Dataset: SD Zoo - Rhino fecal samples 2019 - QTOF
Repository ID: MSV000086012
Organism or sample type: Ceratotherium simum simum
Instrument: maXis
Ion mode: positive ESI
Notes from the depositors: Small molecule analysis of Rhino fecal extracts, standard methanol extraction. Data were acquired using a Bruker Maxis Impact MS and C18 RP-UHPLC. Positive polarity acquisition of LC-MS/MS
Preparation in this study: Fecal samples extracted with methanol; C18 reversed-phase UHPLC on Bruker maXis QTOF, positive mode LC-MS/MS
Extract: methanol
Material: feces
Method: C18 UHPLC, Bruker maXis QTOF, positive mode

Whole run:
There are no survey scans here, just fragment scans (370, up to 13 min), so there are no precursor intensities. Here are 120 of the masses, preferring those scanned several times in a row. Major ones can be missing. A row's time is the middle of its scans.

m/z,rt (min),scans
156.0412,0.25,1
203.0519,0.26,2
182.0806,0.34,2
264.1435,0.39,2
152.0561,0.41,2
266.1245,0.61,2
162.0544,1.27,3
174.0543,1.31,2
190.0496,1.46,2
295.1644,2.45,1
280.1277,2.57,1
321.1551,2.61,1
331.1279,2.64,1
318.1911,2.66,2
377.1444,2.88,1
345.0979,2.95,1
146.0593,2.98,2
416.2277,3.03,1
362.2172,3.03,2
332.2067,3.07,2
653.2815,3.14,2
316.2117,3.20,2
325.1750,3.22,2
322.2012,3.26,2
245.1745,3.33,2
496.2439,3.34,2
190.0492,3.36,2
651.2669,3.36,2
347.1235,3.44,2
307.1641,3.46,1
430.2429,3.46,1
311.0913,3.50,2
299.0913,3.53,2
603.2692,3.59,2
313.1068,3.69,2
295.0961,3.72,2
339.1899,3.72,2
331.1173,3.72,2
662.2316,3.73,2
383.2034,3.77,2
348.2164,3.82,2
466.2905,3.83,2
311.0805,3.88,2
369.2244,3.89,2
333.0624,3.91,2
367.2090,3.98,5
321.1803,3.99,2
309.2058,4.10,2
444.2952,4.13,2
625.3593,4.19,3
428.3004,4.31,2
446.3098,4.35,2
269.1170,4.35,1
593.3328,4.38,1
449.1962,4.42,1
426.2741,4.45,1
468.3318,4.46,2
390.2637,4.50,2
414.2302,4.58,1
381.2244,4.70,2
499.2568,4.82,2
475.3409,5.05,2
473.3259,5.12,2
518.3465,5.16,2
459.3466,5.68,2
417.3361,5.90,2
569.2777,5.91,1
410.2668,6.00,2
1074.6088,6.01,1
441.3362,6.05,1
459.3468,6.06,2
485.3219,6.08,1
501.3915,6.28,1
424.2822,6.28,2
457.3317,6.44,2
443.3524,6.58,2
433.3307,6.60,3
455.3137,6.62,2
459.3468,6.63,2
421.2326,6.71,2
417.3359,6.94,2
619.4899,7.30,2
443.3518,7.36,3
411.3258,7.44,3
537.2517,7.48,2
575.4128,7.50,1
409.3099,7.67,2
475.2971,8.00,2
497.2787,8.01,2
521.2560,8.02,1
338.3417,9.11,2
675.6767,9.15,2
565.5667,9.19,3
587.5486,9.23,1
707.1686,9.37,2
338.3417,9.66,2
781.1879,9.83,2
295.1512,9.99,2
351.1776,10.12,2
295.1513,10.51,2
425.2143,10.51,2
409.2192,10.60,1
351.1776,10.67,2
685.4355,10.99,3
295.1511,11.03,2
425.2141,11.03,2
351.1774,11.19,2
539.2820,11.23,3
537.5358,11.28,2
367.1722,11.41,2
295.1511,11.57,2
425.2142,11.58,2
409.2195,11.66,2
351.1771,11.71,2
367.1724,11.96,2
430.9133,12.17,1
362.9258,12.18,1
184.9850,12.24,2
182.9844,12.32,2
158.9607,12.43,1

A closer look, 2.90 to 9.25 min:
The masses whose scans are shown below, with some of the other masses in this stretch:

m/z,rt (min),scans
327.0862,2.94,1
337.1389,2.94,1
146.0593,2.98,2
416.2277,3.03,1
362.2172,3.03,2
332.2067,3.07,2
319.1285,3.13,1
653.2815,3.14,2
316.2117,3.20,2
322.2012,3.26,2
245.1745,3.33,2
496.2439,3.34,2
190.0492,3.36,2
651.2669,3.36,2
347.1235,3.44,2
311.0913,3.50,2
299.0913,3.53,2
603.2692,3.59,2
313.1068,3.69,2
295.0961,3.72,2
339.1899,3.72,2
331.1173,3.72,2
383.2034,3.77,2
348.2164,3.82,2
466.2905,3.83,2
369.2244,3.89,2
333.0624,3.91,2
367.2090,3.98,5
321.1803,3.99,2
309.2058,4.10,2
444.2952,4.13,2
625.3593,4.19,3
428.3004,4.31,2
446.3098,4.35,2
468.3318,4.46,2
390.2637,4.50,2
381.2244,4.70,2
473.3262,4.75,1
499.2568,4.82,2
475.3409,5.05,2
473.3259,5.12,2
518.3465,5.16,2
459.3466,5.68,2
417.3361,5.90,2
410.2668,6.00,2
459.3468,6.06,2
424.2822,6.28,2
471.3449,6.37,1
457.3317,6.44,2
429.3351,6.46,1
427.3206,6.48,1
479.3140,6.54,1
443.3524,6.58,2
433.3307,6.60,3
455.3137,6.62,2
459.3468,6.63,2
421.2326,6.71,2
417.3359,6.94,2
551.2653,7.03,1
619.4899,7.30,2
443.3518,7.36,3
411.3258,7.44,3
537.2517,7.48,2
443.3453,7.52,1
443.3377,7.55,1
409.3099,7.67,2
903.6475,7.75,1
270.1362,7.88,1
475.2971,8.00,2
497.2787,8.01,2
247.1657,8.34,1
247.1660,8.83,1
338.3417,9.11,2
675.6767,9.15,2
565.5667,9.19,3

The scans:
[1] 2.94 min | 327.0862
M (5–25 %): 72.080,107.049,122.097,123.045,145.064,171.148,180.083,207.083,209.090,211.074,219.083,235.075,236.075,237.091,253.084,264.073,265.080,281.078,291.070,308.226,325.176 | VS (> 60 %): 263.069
Tentative composition C18H15O6+. This scan alone may not settle the call. (p = 0.87).
Peak formulas, by exact mass:
107.049 = C7H7O+
145.064 = C10H9O+ (loss of C8H6O5)
211.074 = C14H11O2+ (loss of C4H4O4)
235.075 = C16H11O2+ (loss of C2H4O4)
253.084 = C16H13O3+ (loss of C2H2O3)
263.069 = C17H11O3+ (loss of CH2O2 + H2O)
281.078 = C17H13O4+ (loss of CH2O2)

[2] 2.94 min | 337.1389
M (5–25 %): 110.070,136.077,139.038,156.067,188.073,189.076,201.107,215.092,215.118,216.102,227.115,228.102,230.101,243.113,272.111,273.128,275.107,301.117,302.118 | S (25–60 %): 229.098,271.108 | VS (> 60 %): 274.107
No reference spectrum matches. No confident formula. Precursor loses 2 H2O to 301.117. By mass alone: 139.038 C7H7O3+, 110.070 C5H8N3+.

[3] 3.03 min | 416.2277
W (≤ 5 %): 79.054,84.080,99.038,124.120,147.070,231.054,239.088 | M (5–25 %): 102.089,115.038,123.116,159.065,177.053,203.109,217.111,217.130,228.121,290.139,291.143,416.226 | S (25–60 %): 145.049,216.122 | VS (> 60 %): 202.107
C20H34NO8+; most likely C20H33NO8 as [M+H]+. No structure assigned. This scan alone may not settle the call. (p = 0.86).
Peak formulas, by exact mass:
79.054 = C6H7+
84.080 = C5H10N+
115.038 = C5H7O3+
123.116 = C9H15+
145.049 = C6H9O4+
159.065 = C7H11O4+
177.053 = C10H9O3+
202.107 = C9H16NO4+
216.122 = C10H18NO4+
228.121 = C11H18NO4+ (loss of C9H16O4)
416.226 = C20H34NO8+ (precursor)

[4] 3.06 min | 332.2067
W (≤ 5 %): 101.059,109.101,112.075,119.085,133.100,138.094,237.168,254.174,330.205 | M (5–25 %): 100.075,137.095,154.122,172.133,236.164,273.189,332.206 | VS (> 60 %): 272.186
C16H30NO6+; most likely C16H29NO6 as [M+H]+. No structure assigned.

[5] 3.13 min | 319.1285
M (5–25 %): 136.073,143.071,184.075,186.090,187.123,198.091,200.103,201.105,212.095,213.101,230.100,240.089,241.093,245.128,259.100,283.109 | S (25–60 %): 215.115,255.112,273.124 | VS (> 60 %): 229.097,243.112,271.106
C16H19N2O5+; most likely C16H18N2O5 as [M+H]+. No structure assigned. (p = 0.88).
Peak formulas, by exact mass:
143.071 = C10H9N+•
184.075 = C12H10NO+ (loss of C4H9NO4)
186.090 = C12H12NO+ (loss of C4H7NO4)
198.091 = C13H12NO+ (loss of C3H7NO4)
213.101 = C13H13N2O+ (loss of C3H6O4)
229.097 = C13H13N2O2+ (loss of C3H6O3)
241.093 = C11H15NO5+•
243.112 = C14H15N2O2+ (loss of C2H4O3)
245.128 = C14H17N2O2+ (loss of C2H2O3)
255.112 = C15H15N2O2+ (loss of CH2O2 + H2O)
271.106 = C15H15N2O3+ (loss of CH4O2)

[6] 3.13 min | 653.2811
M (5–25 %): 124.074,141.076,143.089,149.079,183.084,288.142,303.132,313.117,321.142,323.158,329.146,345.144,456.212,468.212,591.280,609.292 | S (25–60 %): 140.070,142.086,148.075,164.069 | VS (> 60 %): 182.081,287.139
Tentative composition C33H41N4O10+. (p = 0.52).
Peak formulas, by exact mass:
124.074 = C5H8N4+•
140.070 = C7H10NO2+
142.086 = C7H12NO2+
148.075 = C9H10NO+
164.069 = C9H10NO2+
182.081 = C9H12NO3+
287.139 = C19H17N3+•
303.132 = C16H19N2O4+
313.117 = C17H17N2O4+
321.142 = C16H21N2O5+
323.158 = C16H23N2O5+
329.146 = C18H21N2O4+
591.280 = C32H39N4O7+ (loss of CH2O3)

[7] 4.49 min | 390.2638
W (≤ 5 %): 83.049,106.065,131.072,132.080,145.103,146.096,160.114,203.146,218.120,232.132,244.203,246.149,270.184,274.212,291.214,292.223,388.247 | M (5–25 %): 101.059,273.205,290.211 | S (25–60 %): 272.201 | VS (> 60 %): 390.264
C23H36NO4+; most likely C23H35NO4 as [M+H]+. No structure assigned.

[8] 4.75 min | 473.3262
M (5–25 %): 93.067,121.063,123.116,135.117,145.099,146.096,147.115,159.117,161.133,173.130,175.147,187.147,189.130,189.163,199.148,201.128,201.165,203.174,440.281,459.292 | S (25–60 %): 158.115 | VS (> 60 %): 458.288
Tentative composition C29H45O5+. Much of the strong signal is not assigned to this ion.

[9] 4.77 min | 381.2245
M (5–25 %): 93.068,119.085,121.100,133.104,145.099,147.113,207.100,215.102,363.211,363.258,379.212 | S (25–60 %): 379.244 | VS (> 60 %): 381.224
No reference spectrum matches. No confident formula. Precursor loses H2O to 363.211. By mass alone: 121.100 C9H13+, 119.085 C9H11+.

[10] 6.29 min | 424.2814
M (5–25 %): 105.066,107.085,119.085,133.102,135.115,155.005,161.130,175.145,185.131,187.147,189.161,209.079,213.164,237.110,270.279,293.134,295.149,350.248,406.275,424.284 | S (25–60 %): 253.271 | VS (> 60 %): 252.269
Tentative composition C20H43NO6P+.

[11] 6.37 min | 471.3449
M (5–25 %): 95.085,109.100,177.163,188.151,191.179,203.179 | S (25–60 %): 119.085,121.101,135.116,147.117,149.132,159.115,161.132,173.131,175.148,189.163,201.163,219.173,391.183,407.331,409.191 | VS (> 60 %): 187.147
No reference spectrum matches. Formula candidates: C30H47O4+, score 0.40. By mass alone: 173.131 C13H17+, 161.132 C12H17+, 159.115 C12H15+, 149.132 C11H17+, 147.117 C11H15+, 135.116 C10H15+, 121.101 C9H13+, 119.085 C9H11+, 109.100 C8H13+, 95.085 C7H11+.

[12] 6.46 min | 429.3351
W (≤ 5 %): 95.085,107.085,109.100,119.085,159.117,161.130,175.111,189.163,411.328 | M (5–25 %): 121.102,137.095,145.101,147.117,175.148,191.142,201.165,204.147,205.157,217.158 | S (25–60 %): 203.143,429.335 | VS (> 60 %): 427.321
C28H45O3+; most likely C28H44O3 as [M+H]+. No structure assigned.

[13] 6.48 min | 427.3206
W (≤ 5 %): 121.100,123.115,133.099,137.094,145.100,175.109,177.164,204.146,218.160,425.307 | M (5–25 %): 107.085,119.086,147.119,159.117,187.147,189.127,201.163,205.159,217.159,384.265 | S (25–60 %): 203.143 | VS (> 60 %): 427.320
C28H43O3+; most likely C28H42O3 as [M+H]+. No structure assigned. (p = 0.88).
Peak formulas, by exact mass:
107.085 = C8H11+
119.086 = C9H11+
121.100 = C9H13+
123.115 = C9H15+
133.099 = C10H13+
137.094 = C9H13O+
145.100 = C11H13+
187.147 = C14H19+
189.127 = C13H17O+
201.163 = C15H21+
203.143 = C14H19O+
384.265 = C25H36O3+•
427.320 = C28H43O3+ (precursor)

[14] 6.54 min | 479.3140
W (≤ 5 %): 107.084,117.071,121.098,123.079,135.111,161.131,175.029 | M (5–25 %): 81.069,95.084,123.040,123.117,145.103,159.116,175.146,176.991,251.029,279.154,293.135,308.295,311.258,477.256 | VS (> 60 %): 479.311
Tentative composition C29H44NaO4+. Another ion of the same compound would help confirm this.

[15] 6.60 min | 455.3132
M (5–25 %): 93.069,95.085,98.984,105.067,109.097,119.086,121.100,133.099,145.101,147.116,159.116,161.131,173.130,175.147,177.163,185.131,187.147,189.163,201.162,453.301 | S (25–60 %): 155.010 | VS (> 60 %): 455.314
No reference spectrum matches. Formula candidates: C27H44NaO4+, score 0.17. By mass alone: 161.131 C12H17+, 159.116 C12H15+, 147.116 C11H15+, 145.101 C11H13+, 121.100 C9H13+, 95.085 C7H11+, 93.069 C7H9+.

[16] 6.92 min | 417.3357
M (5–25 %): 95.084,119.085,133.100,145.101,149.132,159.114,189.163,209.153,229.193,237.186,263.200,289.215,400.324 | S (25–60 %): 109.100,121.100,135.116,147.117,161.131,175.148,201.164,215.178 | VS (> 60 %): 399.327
Ion formula C27H45O3+; adduct and structure open. (p = 1.00).
Peak formulas, by exact mass:
95.084 = C7H11+
109.100 = C8H13+
119.085 = C9H11+
121.100 = C9H13+
133.100 = C10H13+
135.116 = C10H15+
145.101 = C11H13+
149.132 = C11H17+
161.131 = C12H17+
175.148 = C13H19+
189.163 = C14H21+
209.153 = C13H21O2+
215.178 = C16H23+
229.193 = C17H25+ (loss of C10H20O3)
263.200 = C17H27O2+ (loss of C10H18O)
289.215 = C19H29O2+ (loss of C8H16O)

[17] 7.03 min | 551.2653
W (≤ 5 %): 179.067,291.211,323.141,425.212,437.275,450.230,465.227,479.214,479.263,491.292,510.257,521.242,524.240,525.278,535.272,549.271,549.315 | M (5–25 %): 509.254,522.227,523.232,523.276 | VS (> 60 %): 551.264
Tentative composition C33H35N4O4+. This scan alone may not settle the call.

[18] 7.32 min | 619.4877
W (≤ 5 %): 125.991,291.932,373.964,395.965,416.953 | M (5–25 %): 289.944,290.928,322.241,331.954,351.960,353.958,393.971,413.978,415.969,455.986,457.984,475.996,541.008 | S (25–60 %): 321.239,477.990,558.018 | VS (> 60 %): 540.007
Tentative composition C36H68NaO6+. This scan alone may not settle the call. Much of the strong signal is not assigned to this ion.

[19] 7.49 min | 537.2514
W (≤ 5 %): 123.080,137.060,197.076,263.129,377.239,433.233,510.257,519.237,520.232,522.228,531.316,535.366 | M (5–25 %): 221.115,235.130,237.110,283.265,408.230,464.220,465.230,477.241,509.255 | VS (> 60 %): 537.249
C32H33N4O4+; most likely C32H32N4O4 as [M+H]+. No structure assigned. This scan alone may not settle the call. (p = 0.71).
Chance of each structure for C32H32N4O4 [M+H]+:
C=Cc1c(C)c2cc3nc(cc4[nH]c(cc5nc(cc1[nH]2)C(C)=C5CC)c(C)c4C(=O)O)C(CCC(=O)O)=C3C (0.08)
CCC1=C(C)C2=CC3=NC(=CC4=NC(=CC5=NC(=CC1=N2)C(C)=C5)C(C)=C4CCC(=O)O)C(CCC(=O)O)=C3C (0.04)
something else (0.88)
Peak formulas, by exact mass:
123.080 = C8H11O+
137.060 = C8H9O2+
235.130 = C12H17N3O2+•
237.110 = C13H17O4+
408.230 = C29H30NO+ (loss of C3H3N3O3)
464.220 = C31H30NO3+ (loss of CH3N3O)
465.230 = C31H31NO3+•
477.241 = C31H31N3O2+•
519.237 = C32H31N4O3+ (loss of H2O)
537.249 = C32H33N4O4+ (precursor)

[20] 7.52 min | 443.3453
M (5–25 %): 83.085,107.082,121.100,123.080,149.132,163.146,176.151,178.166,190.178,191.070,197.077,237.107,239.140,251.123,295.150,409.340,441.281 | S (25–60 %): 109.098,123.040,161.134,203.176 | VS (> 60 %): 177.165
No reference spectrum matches. No confident formula. By mass alone: 163.146 C12H19+, 149.132 C11H17+, 123.080 C8H11O+, 121.100 C9H13+, 83.085 C6H11+.

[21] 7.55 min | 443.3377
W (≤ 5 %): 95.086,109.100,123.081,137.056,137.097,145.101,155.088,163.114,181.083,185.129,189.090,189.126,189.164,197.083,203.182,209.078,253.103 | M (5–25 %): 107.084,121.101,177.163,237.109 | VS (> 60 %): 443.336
C29H44N2Na+; most likely C29H44N2 as [M+Na]+. No structure assigned.

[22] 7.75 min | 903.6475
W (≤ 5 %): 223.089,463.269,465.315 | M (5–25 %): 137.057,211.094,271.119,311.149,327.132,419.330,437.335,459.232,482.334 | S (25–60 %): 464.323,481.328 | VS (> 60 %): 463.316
Tentative composition C58H88NaO6+. (p = 0.60).
Peak formulas, by exact mass:
137.057 = C6H10NaO2+
311.149 = C16H23O6+
327.132 = C21H20NaO2+
419.330 = C30H43O+
437.335 = C28H46NaO2+
459.232 = C33H31O2+

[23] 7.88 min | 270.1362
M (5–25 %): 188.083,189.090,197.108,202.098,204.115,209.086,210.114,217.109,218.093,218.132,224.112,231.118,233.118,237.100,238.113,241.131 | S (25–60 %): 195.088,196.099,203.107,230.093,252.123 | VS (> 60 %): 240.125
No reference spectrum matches. No confident formula. Precursor loses CH2O to 240.125, C2H4O2 to 210.114.

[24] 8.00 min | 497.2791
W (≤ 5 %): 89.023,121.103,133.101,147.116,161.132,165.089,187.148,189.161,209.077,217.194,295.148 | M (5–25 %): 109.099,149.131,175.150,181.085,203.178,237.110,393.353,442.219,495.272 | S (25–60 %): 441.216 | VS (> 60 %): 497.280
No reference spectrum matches. No confident formula. Precursor loses C4H8 to 441.216. By mass alone: 161.132 C12H17+, 149.131 C11H17+, 147.116 C11H15+, 133.101 C10H13+, 89.023 C3H5O3+.

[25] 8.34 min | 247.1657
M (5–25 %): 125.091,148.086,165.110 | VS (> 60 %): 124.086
Tentative composition C12H19N6+. (p = 0.74).
Peak formulas, by exact mass:
124.086 = C6H10N3+ (loss of C6H9N3)
148.086 = C8H10N3+ (loss of C4H9N3)

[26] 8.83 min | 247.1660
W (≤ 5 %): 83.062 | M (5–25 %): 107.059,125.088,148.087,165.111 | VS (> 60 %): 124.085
Tentative composition C12H19N6+. (p = 0.74).
Peak formulas, by exact mass:
107.059 = C6H7N2+ (loss of C6H12N4)
124.085 = C6H10N3+ (loss of C6H9N3)
148.087 = C8H10N3+ (loss of C4H9N3)

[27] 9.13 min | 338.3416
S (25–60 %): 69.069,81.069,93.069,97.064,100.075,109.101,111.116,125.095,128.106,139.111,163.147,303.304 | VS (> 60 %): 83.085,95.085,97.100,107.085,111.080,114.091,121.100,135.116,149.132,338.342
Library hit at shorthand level: FA 22:1 amide | C22H43NO | [M+H]+.
Peak formulas, by exact mass:
69.069 = C5H9+
81.069 = C6H9+
83.085 = C6H11+
93.069 = C7H9+
95.085 = C7H11+
97.064 = C6H9O+
97.100 = C7H13+
100.075 = C5H10NO+
107.085 = C8H11+
109.101 = C8H13+
111.080 = C7H11O+
111.116 = C8H15+
114.091 = C6H12NO+
121.100 = C9H13+
125.095 = C8H13O+
128.106 = C7H14NO+
135.116 = C10H15+
139.111 = C9H15O+ (loss of C13H29N)
149.132 = C11H17+
163.147 = C12H19+
303.304 = C22H39+ (loss of H2O + NH3)
338.342 = C22H44NO+ (precursor)

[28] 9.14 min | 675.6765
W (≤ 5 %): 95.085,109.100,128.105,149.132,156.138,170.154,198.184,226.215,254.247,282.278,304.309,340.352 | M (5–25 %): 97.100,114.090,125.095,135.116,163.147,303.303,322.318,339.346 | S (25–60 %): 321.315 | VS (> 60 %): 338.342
Elutes with scan 27, and the two masses fit one molecule, C22H43NO, as [M+H]+ there and [2M+H]+ here. That would make the ion C44H87N2O2+.

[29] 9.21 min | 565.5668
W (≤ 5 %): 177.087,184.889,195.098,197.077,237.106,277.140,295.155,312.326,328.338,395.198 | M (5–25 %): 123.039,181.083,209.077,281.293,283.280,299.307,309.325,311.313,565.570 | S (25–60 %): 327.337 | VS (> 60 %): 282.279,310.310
[M+H]+ of C36H72N2O2; probably N-[2-(hexadecanoylamino)ethyl]octadecanamide, CCCCCCCCCCCCCCCCCC(=O)NCCNC(=O)CCCCCCCCCCCCCCC or a near isomer. This scan alone may not settle the call. (p = 0.74).
Peak formulas, by exact mass:
281.293 = C18H37N2+
282.279 = C18H36NO+
309.325 = C20H41N2+
310.310 = C20H40NO+
327.337 = C20H43N2O+

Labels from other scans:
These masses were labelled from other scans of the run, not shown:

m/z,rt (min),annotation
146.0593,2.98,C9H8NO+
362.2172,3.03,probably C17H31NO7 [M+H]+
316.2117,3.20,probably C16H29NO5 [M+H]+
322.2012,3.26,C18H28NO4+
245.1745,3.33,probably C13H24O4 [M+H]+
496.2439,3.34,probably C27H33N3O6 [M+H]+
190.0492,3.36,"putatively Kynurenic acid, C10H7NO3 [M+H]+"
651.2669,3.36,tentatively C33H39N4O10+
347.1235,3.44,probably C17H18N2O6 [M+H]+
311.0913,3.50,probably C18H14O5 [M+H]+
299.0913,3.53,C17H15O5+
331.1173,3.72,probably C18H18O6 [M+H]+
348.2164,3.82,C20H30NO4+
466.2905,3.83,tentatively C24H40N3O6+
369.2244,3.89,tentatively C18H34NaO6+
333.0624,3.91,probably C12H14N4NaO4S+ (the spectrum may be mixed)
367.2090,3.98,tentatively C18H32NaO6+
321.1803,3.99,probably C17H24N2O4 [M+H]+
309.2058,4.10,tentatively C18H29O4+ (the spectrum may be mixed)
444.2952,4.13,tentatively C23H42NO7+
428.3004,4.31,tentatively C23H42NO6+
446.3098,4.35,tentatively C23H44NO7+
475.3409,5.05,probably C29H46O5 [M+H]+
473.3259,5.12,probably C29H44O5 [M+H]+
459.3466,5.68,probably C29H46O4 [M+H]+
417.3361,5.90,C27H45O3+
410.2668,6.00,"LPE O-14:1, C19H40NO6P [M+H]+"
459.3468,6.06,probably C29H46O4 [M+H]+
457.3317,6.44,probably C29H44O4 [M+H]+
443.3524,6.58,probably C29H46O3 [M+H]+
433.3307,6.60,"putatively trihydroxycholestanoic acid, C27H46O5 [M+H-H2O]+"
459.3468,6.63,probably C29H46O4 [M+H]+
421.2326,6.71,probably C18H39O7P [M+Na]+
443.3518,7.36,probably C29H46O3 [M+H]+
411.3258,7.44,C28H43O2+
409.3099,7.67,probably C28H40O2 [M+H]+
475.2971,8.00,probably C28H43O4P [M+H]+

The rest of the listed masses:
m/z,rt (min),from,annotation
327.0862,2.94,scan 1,tentatively C18H15O6+
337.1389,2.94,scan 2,no label
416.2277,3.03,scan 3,probably C20H33NO8 [M+H]+
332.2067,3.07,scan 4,probably C16H29NO6 [M+H]+
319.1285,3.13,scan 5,probably C16H18N2O5 [M+H]+
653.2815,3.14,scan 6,tentatively C33H41N4O10+
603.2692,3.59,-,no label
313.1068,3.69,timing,probably [M+H-H2O]+ of the molecule that gives 331.1173 (C18H18O6)
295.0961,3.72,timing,probably [M+H-2H2O]+ of the molecule that gives 331.1173 (C18H18O6)
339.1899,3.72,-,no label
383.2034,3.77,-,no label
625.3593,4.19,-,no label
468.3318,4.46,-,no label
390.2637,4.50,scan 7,probably C23H35NO4 [M+H]+
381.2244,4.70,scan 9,no label
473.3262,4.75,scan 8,tentatively C29H45O5+ (the spectrum may be mixed)
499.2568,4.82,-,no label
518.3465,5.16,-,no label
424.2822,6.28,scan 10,tentatively C20H43NO6P+
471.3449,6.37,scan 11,no label
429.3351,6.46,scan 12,probably C28H44O3 [M+H]+
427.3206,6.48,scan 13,probably C28H42O3 [M+H]+
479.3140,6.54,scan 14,tentatively C29H44NaO4+
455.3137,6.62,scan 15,no label
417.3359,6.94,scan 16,C27H45O3+
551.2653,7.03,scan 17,tentatively C33H35N4O4+
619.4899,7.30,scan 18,tentatively C36H68NaO6+ (the spectrum may be mixed)
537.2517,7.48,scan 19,probably C32H32N4O4 [M+H]+
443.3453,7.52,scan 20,no label
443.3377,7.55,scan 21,probably C29H44N2 [M+Na]+
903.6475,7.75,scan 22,tentatively C58H88NaO6+
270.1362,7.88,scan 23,no label
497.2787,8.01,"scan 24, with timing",probably [M+Na]+ of the molecule that gives 475.2971 (C28H43O4P)
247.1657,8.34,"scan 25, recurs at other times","tentatively C12H19N6+ (perhaps background, or a peak's tail)"
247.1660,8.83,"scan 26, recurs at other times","tentatively C12H19N6+ (perhaps background, or a peak's tail)"
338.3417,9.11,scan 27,"putatively FA 22:1 amide, C22H43NO [M+H]+, usually a lab contaminant"
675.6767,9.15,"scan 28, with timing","probably [2M+H]+ of the molecule that gives 338.3417 (putatively FA 22:1 amide), usually a lab contaminant"
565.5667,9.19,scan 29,"likely N-[2-(hexadecanoylamino)ethyl]octadecanamide or an isomer, C36H72N2O2 [M+H]+, usually a lab contaminant"

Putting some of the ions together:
- At 3.72 min, 3 masses probably come from one molecule, C18H18O6: 331.1173 [M+H]+, 313.1068 [M+H-H2O]+ and 295.0961 [M+H-2H2O]+.
- At 8.00 min, 2 masses probably come from one molecule, C28H43O4P: 475.2971 [M+H]+ and 497.2787 [M+Na]+.
- At 9.11 min, 2 masses probably come from one molecule, putatively FA 22:1 amide (C22H43NO), usually a lab contaminant: 338.3417 [M+H]+ and 675.6767 [2M+H]+.